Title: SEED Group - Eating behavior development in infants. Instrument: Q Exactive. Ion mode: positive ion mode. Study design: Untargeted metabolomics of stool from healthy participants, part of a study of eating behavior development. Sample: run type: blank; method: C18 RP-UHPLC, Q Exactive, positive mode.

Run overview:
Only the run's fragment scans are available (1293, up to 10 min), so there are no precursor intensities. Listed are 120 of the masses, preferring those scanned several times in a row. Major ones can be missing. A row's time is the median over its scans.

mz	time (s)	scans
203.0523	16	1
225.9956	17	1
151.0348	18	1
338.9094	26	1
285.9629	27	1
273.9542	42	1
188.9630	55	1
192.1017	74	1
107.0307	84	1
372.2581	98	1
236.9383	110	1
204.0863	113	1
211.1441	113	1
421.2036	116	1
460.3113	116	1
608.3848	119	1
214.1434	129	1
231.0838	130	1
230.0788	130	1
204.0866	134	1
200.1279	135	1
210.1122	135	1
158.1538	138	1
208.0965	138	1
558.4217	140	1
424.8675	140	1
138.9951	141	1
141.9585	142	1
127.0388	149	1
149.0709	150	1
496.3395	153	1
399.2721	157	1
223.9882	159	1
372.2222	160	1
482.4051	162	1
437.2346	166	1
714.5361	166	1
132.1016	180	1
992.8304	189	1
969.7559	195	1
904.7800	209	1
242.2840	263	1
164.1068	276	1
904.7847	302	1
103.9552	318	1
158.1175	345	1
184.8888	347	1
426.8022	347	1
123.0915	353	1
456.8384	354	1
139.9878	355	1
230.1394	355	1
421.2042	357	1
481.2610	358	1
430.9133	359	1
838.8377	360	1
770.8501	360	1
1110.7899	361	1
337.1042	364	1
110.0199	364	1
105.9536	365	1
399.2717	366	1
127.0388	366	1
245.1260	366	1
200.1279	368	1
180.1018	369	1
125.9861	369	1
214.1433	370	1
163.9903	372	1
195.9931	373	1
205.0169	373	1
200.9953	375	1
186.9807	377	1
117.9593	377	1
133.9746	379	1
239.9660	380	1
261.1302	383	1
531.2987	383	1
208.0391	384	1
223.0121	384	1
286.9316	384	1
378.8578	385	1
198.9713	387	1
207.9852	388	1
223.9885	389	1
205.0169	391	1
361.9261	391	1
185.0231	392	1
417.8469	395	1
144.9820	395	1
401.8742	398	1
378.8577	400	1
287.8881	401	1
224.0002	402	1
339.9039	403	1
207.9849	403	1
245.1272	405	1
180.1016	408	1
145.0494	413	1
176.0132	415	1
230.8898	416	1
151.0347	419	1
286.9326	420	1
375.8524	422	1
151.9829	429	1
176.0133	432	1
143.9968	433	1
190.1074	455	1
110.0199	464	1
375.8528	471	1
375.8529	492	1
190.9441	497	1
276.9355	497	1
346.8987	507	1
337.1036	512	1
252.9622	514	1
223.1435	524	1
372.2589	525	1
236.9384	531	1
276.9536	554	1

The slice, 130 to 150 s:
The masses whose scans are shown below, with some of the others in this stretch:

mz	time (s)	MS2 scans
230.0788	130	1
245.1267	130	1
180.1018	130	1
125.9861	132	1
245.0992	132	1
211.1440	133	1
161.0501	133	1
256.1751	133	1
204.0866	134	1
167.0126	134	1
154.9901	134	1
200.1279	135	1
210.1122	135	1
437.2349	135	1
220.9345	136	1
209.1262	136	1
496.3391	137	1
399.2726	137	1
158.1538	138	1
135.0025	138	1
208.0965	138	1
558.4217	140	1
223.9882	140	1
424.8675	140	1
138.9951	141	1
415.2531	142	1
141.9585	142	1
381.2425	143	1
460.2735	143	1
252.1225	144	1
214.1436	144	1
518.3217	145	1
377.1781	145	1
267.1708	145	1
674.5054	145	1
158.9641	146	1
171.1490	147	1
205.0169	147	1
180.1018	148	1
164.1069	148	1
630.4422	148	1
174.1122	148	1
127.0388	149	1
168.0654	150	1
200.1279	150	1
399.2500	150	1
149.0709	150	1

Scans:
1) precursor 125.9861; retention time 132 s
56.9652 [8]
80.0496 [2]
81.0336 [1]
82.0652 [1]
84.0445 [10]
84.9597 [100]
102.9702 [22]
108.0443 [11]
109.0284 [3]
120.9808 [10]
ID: Reads as calcium adduct ion (CaC3H4NO2+). Confidence 0.65.

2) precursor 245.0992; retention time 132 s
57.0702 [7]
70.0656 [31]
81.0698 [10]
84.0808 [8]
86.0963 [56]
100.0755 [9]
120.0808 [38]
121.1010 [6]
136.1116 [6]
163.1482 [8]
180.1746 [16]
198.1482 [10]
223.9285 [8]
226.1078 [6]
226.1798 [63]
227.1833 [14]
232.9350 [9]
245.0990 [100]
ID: By mass alone: 121.1010 C9H13+, 120.0808 C8H10N+, 100.0755 C5H10NO+, 86.0963 C5H12N+, 84.0808 C5H10N+, 81.0698 C6H9+, 57.0702 C4H9+. Commonly read as 120.0808 (phenylalanine immonium), 86.0963 (leucine or isoleucine immonium), though other structures fit.

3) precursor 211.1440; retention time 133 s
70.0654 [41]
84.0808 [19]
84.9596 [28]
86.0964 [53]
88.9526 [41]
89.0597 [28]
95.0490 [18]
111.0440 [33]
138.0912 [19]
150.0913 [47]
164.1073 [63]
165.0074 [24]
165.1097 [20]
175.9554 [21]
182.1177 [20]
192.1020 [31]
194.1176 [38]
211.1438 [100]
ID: Likely formula C11H15NO2 ([M+NH4]+, ion C11H19N2O2+). Confidence 0.94.
Peaks:
- m/z 70.0654 C4H8N+ (loss of C7H11NO2)
- m/z 84.0808 C5H10N+ (loss of C6H9NO2)
- m/z 86.0964 C5H12N+ (loss of C6H7NO2)
- m/z 95.0490 C6H7O+ (loss of C5H12N2O)
- m/z 111.0440 C6H7O2+ (loss of C5H12N2)
- m/z 138.0912 C8H12NO+ (loss of C3H7NO)
- m/z 150.0913 C9H12NO+ (loss of C2H7NO)
- m/z 164.1073 C10H14NO+ (loss of CH5NO)
- m/z 182.1177 C10H16NO2+ (loss of CH3N)
- m/z 194.1176 C11H16NO2+ (loss of NH3)
- m/z 211.1438 C11H19N2O2+ precursor

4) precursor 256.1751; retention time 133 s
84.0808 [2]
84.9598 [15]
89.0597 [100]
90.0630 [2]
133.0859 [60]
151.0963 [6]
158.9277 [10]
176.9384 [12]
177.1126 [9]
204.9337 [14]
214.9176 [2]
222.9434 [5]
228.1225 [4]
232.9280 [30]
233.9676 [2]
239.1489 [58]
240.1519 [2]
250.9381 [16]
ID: [M+NH4]+ of C10H22O6; probably pentaethylene glycol, OCCOCCOCCOCCOCCO or a near isomer. Confidence 0.77.
Peaks:
- m/z 89.0597 C4H9O2+
- m/z 133.0859 C6H13O3+
- m/z 151.0963 C6H15O4+ (loss of C4H11NO2)
- m/z 177.1126 C8H17O4+
- m/z 239.1489 C10H23O6+ (loss of NH3)
Candidates for C10H22O6 [M+NH4]+, with the chance of each:
- pentaethylene glycol, OCCOCCOCCOCCOCCO (0.41)
- not listed (0.59)

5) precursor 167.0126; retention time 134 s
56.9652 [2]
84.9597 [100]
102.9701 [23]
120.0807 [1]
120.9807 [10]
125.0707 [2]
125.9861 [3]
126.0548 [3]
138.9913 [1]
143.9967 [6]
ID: Reads as inorganic or metal-containing ion. Confidence 0.80.

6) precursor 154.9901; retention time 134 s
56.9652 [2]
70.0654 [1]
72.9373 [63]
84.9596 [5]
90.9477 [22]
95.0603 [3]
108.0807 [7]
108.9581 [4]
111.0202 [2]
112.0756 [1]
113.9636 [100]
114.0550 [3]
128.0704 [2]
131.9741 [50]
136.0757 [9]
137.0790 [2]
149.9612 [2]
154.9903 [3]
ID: Reads as inorganic or metal-containing ion. Confidence 0.80.

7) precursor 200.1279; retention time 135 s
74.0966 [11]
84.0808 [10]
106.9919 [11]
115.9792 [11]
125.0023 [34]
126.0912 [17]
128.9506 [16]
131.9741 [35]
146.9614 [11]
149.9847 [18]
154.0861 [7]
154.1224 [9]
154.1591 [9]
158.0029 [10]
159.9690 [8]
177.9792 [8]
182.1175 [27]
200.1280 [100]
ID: The ion is C10H18NO3+.

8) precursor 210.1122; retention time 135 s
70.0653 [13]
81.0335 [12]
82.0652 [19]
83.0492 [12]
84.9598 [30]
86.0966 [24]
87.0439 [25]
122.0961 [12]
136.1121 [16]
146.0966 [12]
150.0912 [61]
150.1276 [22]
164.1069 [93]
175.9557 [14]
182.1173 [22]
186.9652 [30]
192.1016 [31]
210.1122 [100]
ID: The ion is C11H16NO3+. Confidence 0.99.
Peaks:
- m/z 70.0653 C4H8N+ (loss of C7H8O3)
- m/z 81.0335 C5H5O+ (loss of C6H11NO2)
- m/z 82.0652 C5H8N+ (loss of C6H8O3)
- m/z 83.0492 C5H7O+ (loss of C6H9NO2)
- m/z 86.0966 C5H12N+ (loss of C6H4O3)
- m/z 87.0439 C4H7O2+ (loss of C7H9NO)
- m/z 122.0961 C8H12N+ (loss of C3H4O3)
- m/z 136.1121 C9H14N+ (loss of C2H2O3)
- m/z 146.0966 C10H12N+ (loss of CH2O2 + H2O)
- m/z 150.0912 C9H12NO+ (loss of C2H4O2)
- m/z 164.1069 C10H14NO+ (loss of CH2O2)
- m/z 182.1173 C10H16NO2+ (loss of CO)
- m/z 192.1016 C11H14NO2+ (loss of H2O)
- m/z 210.1122 C11H16NO3+ precursor

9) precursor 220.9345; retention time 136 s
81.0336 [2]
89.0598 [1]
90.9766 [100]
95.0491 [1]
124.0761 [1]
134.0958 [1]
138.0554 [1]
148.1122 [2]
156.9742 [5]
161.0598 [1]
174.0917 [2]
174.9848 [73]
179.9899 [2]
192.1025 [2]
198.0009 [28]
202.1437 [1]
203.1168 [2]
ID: Reads as inorganic or metal-containing ion. Confidence 0.80.

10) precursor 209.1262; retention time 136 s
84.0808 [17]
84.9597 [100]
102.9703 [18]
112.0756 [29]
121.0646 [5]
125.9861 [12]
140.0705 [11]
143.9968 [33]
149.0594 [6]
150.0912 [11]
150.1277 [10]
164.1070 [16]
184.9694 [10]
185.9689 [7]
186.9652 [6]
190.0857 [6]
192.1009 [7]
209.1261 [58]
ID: The ion is C9H18N2NaO2+. This ion alone may not settle the call. Some main peaks are unassigned, so the spectrum may be mixed.

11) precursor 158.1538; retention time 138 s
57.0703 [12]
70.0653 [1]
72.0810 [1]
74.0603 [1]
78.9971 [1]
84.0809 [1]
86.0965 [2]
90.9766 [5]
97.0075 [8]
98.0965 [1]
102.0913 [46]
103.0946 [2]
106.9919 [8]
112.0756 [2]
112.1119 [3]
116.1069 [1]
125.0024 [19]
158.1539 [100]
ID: The ion is C9H20NO+. Confidence 1.00.
Peaks:
- m/z 57.0703 C4H9+ (loss of C5H11NO)
- m/z 86.0965 C5H12N+ (loss of C4H8O)
- m/z 102.0913 C5H12NO+ (loss of C4H8)
- m/z 112.1119 C7H14N+ (loss of C2H6O)
- m/z 158.1539 C9H20NO+ precursor

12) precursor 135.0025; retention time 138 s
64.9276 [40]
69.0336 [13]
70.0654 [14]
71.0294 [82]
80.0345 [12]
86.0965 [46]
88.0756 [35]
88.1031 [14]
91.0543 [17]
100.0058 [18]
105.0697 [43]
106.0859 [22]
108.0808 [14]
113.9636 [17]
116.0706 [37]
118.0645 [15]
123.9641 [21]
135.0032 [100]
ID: Not annotated.

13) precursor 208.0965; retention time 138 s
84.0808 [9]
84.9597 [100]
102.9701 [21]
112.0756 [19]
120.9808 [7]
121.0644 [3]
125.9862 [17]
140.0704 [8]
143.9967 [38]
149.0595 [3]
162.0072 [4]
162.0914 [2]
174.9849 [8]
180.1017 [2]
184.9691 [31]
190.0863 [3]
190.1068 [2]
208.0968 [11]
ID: The ion is C11H14NO3+. A better scan would help confirm this. Some main peaks are unassigned, so the spectrum may be mixed.

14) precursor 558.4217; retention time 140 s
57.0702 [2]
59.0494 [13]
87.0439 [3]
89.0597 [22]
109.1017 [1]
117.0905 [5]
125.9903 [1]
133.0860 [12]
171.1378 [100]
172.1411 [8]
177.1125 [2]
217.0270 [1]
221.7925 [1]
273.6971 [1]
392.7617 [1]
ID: [M+NH4]+ of C27H56O10; best candidate, uncertain: PPG (9), CC(O)COC(C)COC(C)COC(C)COC(C)COC(C)COC(C)COC(C)COC(C)CO. Confidence 0.60.
Peaks:
- m/z 59.0494 C3H7O+
- m/z 89.0597 C4H9O2+
- m/z 117.0905 C6H13O2+
- m/z 133.0860 C6H13O3+
- m/z 171.1378 C10H19O2+
Candidates for C27H56O10 [M+NH4]+, with the chance of each:
- PPG (9), CC(O)COC(C)COC(C)COC(C)COC(C)COC(C)COC(C)COC(C)COC(C)CO (0.60)
- not listed (0.40)

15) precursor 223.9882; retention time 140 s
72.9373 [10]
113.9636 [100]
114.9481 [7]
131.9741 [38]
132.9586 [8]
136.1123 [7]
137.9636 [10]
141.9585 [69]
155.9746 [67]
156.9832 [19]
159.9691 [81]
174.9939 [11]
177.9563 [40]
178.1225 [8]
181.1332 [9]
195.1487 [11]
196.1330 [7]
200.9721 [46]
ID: Reads as inorganic or metal-containing ion. Confidence 0.80.

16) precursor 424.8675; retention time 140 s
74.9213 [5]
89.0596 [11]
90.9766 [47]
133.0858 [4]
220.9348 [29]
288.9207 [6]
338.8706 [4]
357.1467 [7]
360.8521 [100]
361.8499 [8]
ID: Reads as inorganic or metal-containing ion. Confidence 0.80.

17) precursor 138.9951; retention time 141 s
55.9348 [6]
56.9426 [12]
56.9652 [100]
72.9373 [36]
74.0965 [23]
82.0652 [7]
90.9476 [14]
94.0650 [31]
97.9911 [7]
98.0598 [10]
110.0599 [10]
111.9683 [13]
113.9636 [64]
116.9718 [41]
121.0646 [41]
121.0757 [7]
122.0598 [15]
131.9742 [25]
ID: Reads as inorganic or metal-containing ion. Confidence 0.80.

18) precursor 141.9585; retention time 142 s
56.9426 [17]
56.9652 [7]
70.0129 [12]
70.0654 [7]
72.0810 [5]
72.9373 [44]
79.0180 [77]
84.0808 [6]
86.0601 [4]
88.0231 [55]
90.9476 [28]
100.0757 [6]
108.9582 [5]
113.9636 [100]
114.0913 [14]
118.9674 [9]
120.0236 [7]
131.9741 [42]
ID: Reads as inorganic or metal-containing ion. Confidence 0.80.

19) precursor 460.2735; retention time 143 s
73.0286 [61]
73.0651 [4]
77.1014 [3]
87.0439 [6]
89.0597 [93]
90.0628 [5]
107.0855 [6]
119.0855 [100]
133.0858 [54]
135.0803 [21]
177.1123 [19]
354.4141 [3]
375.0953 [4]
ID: Likely formula C19H38O11 ([M+NH4]+, ion C19H42NO11+). A better scan would help confirm this. Confidence 0.83.
Peaks:
- m/z 73.0286 C3H5O2+
- m/z 73.0651 C4H9O+
- m/z 87.0439 C4H7O2+
- m/z 89.0597 C4H9O2+
- m/z 107.0855 C8H11+
- m/z 119.0855 C9H11+
- m/z 133.0858 C6H13O3+
- m/z 135.0803 C9H11O+
- m/z 177.1123 C8H17O4+
Candidates for C19H38O11 [M+NH4]+, with the chance of each:
- O=COCCOCCOCCOCCOCCOCCOCCOCCOCCO (in silico) (0.17)
- not listed (0.83)

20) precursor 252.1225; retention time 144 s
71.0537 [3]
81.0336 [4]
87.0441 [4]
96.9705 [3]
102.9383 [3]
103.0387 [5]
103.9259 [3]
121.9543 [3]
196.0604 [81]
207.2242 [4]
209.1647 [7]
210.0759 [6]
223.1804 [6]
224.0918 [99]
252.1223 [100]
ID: [M+H]+ of C13H17NO4; best candidate, uncertain: CCOC(=O)c1cc(C(=O)OCC)c(C)nc1C. Confidence 0.54. Class: Pyridines and derivatives.
Peaks:
- m/z 87.0441 C4H7O2+ (loss of C9H11NO2)
- m/z 103.0387 C4H7O3+ (loss of C9H11NO)
- m/z 196.0604 C9H10NO4+ (loss of C4H8)
- m/z 210.0759 C10H12NO4+ (loss of C3H6)
- m/z 224.0918 C11H14NO4+ (loss of C2H4)
- m/z 252.1223 C13H18NO4+ precursor
Candidates for C13H17NO4 [M+H]+, with the chance of each:
- CCOC(=O)c1cc(C(=O)OCC)c(C)nc1C (0.54)
- not listed (0.46)

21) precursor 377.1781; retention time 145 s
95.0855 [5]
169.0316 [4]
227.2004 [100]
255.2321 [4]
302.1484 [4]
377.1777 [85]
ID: Likely formula C15H30O9 ([M+Na]+, ion C15H30NaO9+). A better scan would help confirm this. Confidence 0.85.
Peaks:
- m/z 95.0855 C7H11+
- m/z 377.1777 C15H30NaO9+ precursor
Candidates for C15H30O9 [M+Na]+, with the chance of each:
- O=C(O)CCOCCOCCOCCOCCOCCOCCO (0.11)
- not listed (0.89)

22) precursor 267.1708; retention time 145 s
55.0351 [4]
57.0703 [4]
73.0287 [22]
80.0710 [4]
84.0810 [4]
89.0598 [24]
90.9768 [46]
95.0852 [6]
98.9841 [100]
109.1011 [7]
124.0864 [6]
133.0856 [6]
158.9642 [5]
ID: Tentatively Tributyl phosphate, CCCCOP(=O)(OCCCC)OCCCC or a related isomer (C12H27O4P, [M+H]+). Confidence 0.64.
Peaks:
- m/z 57.0703 C4H9+
- m/z 95.0852 C7H11+
- m/z 98.9841 H4O4P+ (loss of C12H24)
- m/z 109.1011 C8H13+
Candidates for C12H27O4P [M+H]+, with the chance of each:
- Tributyl phosphate, CCCCOP(=O)(OCCCC)OCCCC (0.44)
- Triisobutyl phosphate, CC(C)COP(=O)(OCC(C)C)OCC(C)C (0.07)
- not listed (0.49)

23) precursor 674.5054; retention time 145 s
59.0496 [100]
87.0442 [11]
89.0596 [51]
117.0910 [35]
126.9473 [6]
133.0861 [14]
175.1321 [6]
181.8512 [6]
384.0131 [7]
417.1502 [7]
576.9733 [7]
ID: [M+NH4]+ of C33H68O12, probably PPG (11), CC(O)COC(C)COC(C)COC(C)COC(C)COC(C)COC(C)COC(C)COC(C)COC(C)COC(C)CO. Confidence 0.80. Class: Organooxygen compounds. A better scan would help confirm this.
Peaks:
- m/z 59.0496 C3H7O+
- m/z 87.0442 C4H7O2+
- m/z 89.0596 C4H9O2+ (piece *COC(C)CO)
- m/z 117.0910 C6H13O2+
- m/z 133.0861 C6H13O3+
- m/z 175.1321 C9H19O3+
Candidates for C33H68O12 [M+NH4]+, with the chance of each:
- PPG (11), CC(O)COC(C)COC(C)COC(C)COC(C)COC(C)COC(C)COC(C)COC(C)COC(C)COC(C)CO (0.80)
- not listed (0.20)

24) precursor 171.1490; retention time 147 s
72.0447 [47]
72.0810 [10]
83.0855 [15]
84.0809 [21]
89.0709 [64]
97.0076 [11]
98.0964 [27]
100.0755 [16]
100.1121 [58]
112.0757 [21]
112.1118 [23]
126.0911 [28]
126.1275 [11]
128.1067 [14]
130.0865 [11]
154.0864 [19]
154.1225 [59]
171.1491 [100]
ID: Likely formula C9H18N2O ([M+H]+, ion C9H19N2O+). Confidence 0.84.
Peaks:
- m/z 72.0447 C3H6NO+ (loss of C6H13N)
- m/z 72.0810 C4H10N+ (loss of C5H9NO)
- m/z 83.0855 C6H11+ (loss of C3H8N2O)
- m/z 84.0809 C5H10N+ (loss of C4H9NO)
- m/z 89.0709 C3H9N2O+ (loss of C6H10)
- m/z 98.0964 C6H12N+ (loss of C3H7NO)
- m/z 100.0755 C5H10NO+ (loss of C4H9N)
- m/z 100.1121 C6H14N+ (loss of C3H5NO)
- m/z 112.0757 C6H10NO+ (loss of C3H9N)
- m/z 112.1118 C7H14N+ (loss of C2H5NO)
- m/z 126.0911 C7H12NO+ (loss of C2H7N)
- m/z 126.1275 C8H16N+ (loss of CH3NO)
- m/z 128.1067 C7H14NO+ (loss of C2H5N)
- m/z 154.1225 C9H16NO+ (loss of NH3)
- m/z 171.1491 C9H19N2O+ precursor

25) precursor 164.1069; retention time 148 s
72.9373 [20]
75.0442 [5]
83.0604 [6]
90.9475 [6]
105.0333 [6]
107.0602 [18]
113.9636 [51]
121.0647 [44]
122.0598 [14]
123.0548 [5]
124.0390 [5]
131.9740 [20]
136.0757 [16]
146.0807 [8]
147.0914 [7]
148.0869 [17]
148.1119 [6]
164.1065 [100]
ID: Likely formula C10H13NO ([M+H]+, ion C10H14NO+).

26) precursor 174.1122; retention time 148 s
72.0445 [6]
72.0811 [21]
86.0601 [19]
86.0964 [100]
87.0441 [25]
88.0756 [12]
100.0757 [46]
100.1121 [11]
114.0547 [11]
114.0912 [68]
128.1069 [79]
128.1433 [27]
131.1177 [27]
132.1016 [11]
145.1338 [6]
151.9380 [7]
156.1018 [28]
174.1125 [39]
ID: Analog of 3-hydroxypentanoyl valine (CCC(O)CC(=O)NC(C(=O)O)C(C)C); mass difference -44.0262, -C2H4O. (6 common, 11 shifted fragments) Ion C8H16NO3+, neutral C8H15NO3. Treat the relationship as a lead only.
Peaks:
- m/z 72.0445 C3H6NO+ (loss of C5H10O2)
- m/z 72.0811 C4H10N+ (loss of C4H6O3)
- m/z 86.0601 C4H8NO+ (loss of C4H8O2)
- m/z 86.0964 C5H12N+ (loss of C3H4O3)
- m/z 87.0441 C4H7O2+ (loss of C4H9NO)
- m/z 88.0756 C4H10NO+ (loss of C4H6O2)
- m/z 100.0757 C5H10NO+ (loss of C3H6O2)
- m/z 114.0912 C6H12NO+ (loss of C2H4O2)
- m/z 128.1069 C7H14NO+ (loss of CH2O2)
- m/z 132.1016 C6H14NO2+ (loss of C2H2O)
- m/z 156.1018 C8H14NO2+ (loss of H2O)
- m/z 174.1125 C8H16NO3+ precursor

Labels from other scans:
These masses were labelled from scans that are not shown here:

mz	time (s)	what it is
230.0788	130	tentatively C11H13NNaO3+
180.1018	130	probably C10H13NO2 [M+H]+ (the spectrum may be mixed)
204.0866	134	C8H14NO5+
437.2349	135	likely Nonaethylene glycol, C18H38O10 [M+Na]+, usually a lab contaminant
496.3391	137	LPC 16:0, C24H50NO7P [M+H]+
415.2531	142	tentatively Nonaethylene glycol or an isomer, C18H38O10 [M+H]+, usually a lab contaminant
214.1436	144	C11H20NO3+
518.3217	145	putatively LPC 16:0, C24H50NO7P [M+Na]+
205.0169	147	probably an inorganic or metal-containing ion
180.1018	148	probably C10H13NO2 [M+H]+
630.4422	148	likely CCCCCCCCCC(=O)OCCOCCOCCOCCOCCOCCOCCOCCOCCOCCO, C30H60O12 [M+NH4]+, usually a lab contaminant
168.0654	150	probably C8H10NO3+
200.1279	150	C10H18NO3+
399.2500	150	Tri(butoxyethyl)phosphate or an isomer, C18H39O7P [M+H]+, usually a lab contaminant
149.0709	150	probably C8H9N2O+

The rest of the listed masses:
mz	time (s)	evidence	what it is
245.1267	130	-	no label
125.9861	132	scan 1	probably a calcium adduct ion
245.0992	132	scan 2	no label
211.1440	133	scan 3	probably C11H15NO2 [M+NH4]+
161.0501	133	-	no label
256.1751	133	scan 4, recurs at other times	likely pentaethylene glycol or an isomer, C10H22O6 [M+NH4]+, usually a lab contaminant (perhaps background, or a peak's tail)
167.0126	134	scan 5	probably an inorganic or metal-containing ion
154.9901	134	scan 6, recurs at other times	probably an inorganic or metal-containing ion (perhaps background, or a peak's tail)
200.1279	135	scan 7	probably C10H18NO3+
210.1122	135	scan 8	C11H16NO3+
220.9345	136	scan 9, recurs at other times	probably an inorganic or metal-containing ion (perhaps background, or a peak's tail)
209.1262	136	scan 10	probably C9H18N2NaO2+ (the spectrum may be mixed)
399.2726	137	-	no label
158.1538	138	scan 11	C9H20NO+
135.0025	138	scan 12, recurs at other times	no label (perhaps background, or a peak's tail)
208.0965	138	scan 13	probably C11H14NO3+ (the spectrum may be mixed)
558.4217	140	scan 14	tentatively PPG (9), C27H56O10 [M+NH4]+, usually a lab contaminant
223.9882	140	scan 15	probably an inorganic or metal-containing ion
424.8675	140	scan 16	probably an inorganic or metal-containing ion
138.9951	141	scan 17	probably an inorganic or metal-containing ion
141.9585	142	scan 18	probably an inorganic or metal-containing ion
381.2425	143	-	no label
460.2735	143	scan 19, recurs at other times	probably C19H38O11 [M+NH4]+ (perhaps background, or a peak's tail)
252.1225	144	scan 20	tentatively CCOC(=O)c1cc(C(=O)OCC)c(C)nc1C, C13H17NO4 [M+H]+
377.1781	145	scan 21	probably C15H30O9 [M+Na]+
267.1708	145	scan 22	tentatively Tributyl phosphate or an isomer, C12H27O4P [M+H]+, usually a lab contaminant
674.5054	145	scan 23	likely PPG (11), C33H68O12 [M+NH4]+, usually a lab contaminant
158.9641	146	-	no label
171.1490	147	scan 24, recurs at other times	probably C9H18N2O [M+H]+ (perhaps background, or a peak's tail)
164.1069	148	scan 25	probably C10H13NO [M+H]+
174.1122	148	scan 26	C8H16NO3+
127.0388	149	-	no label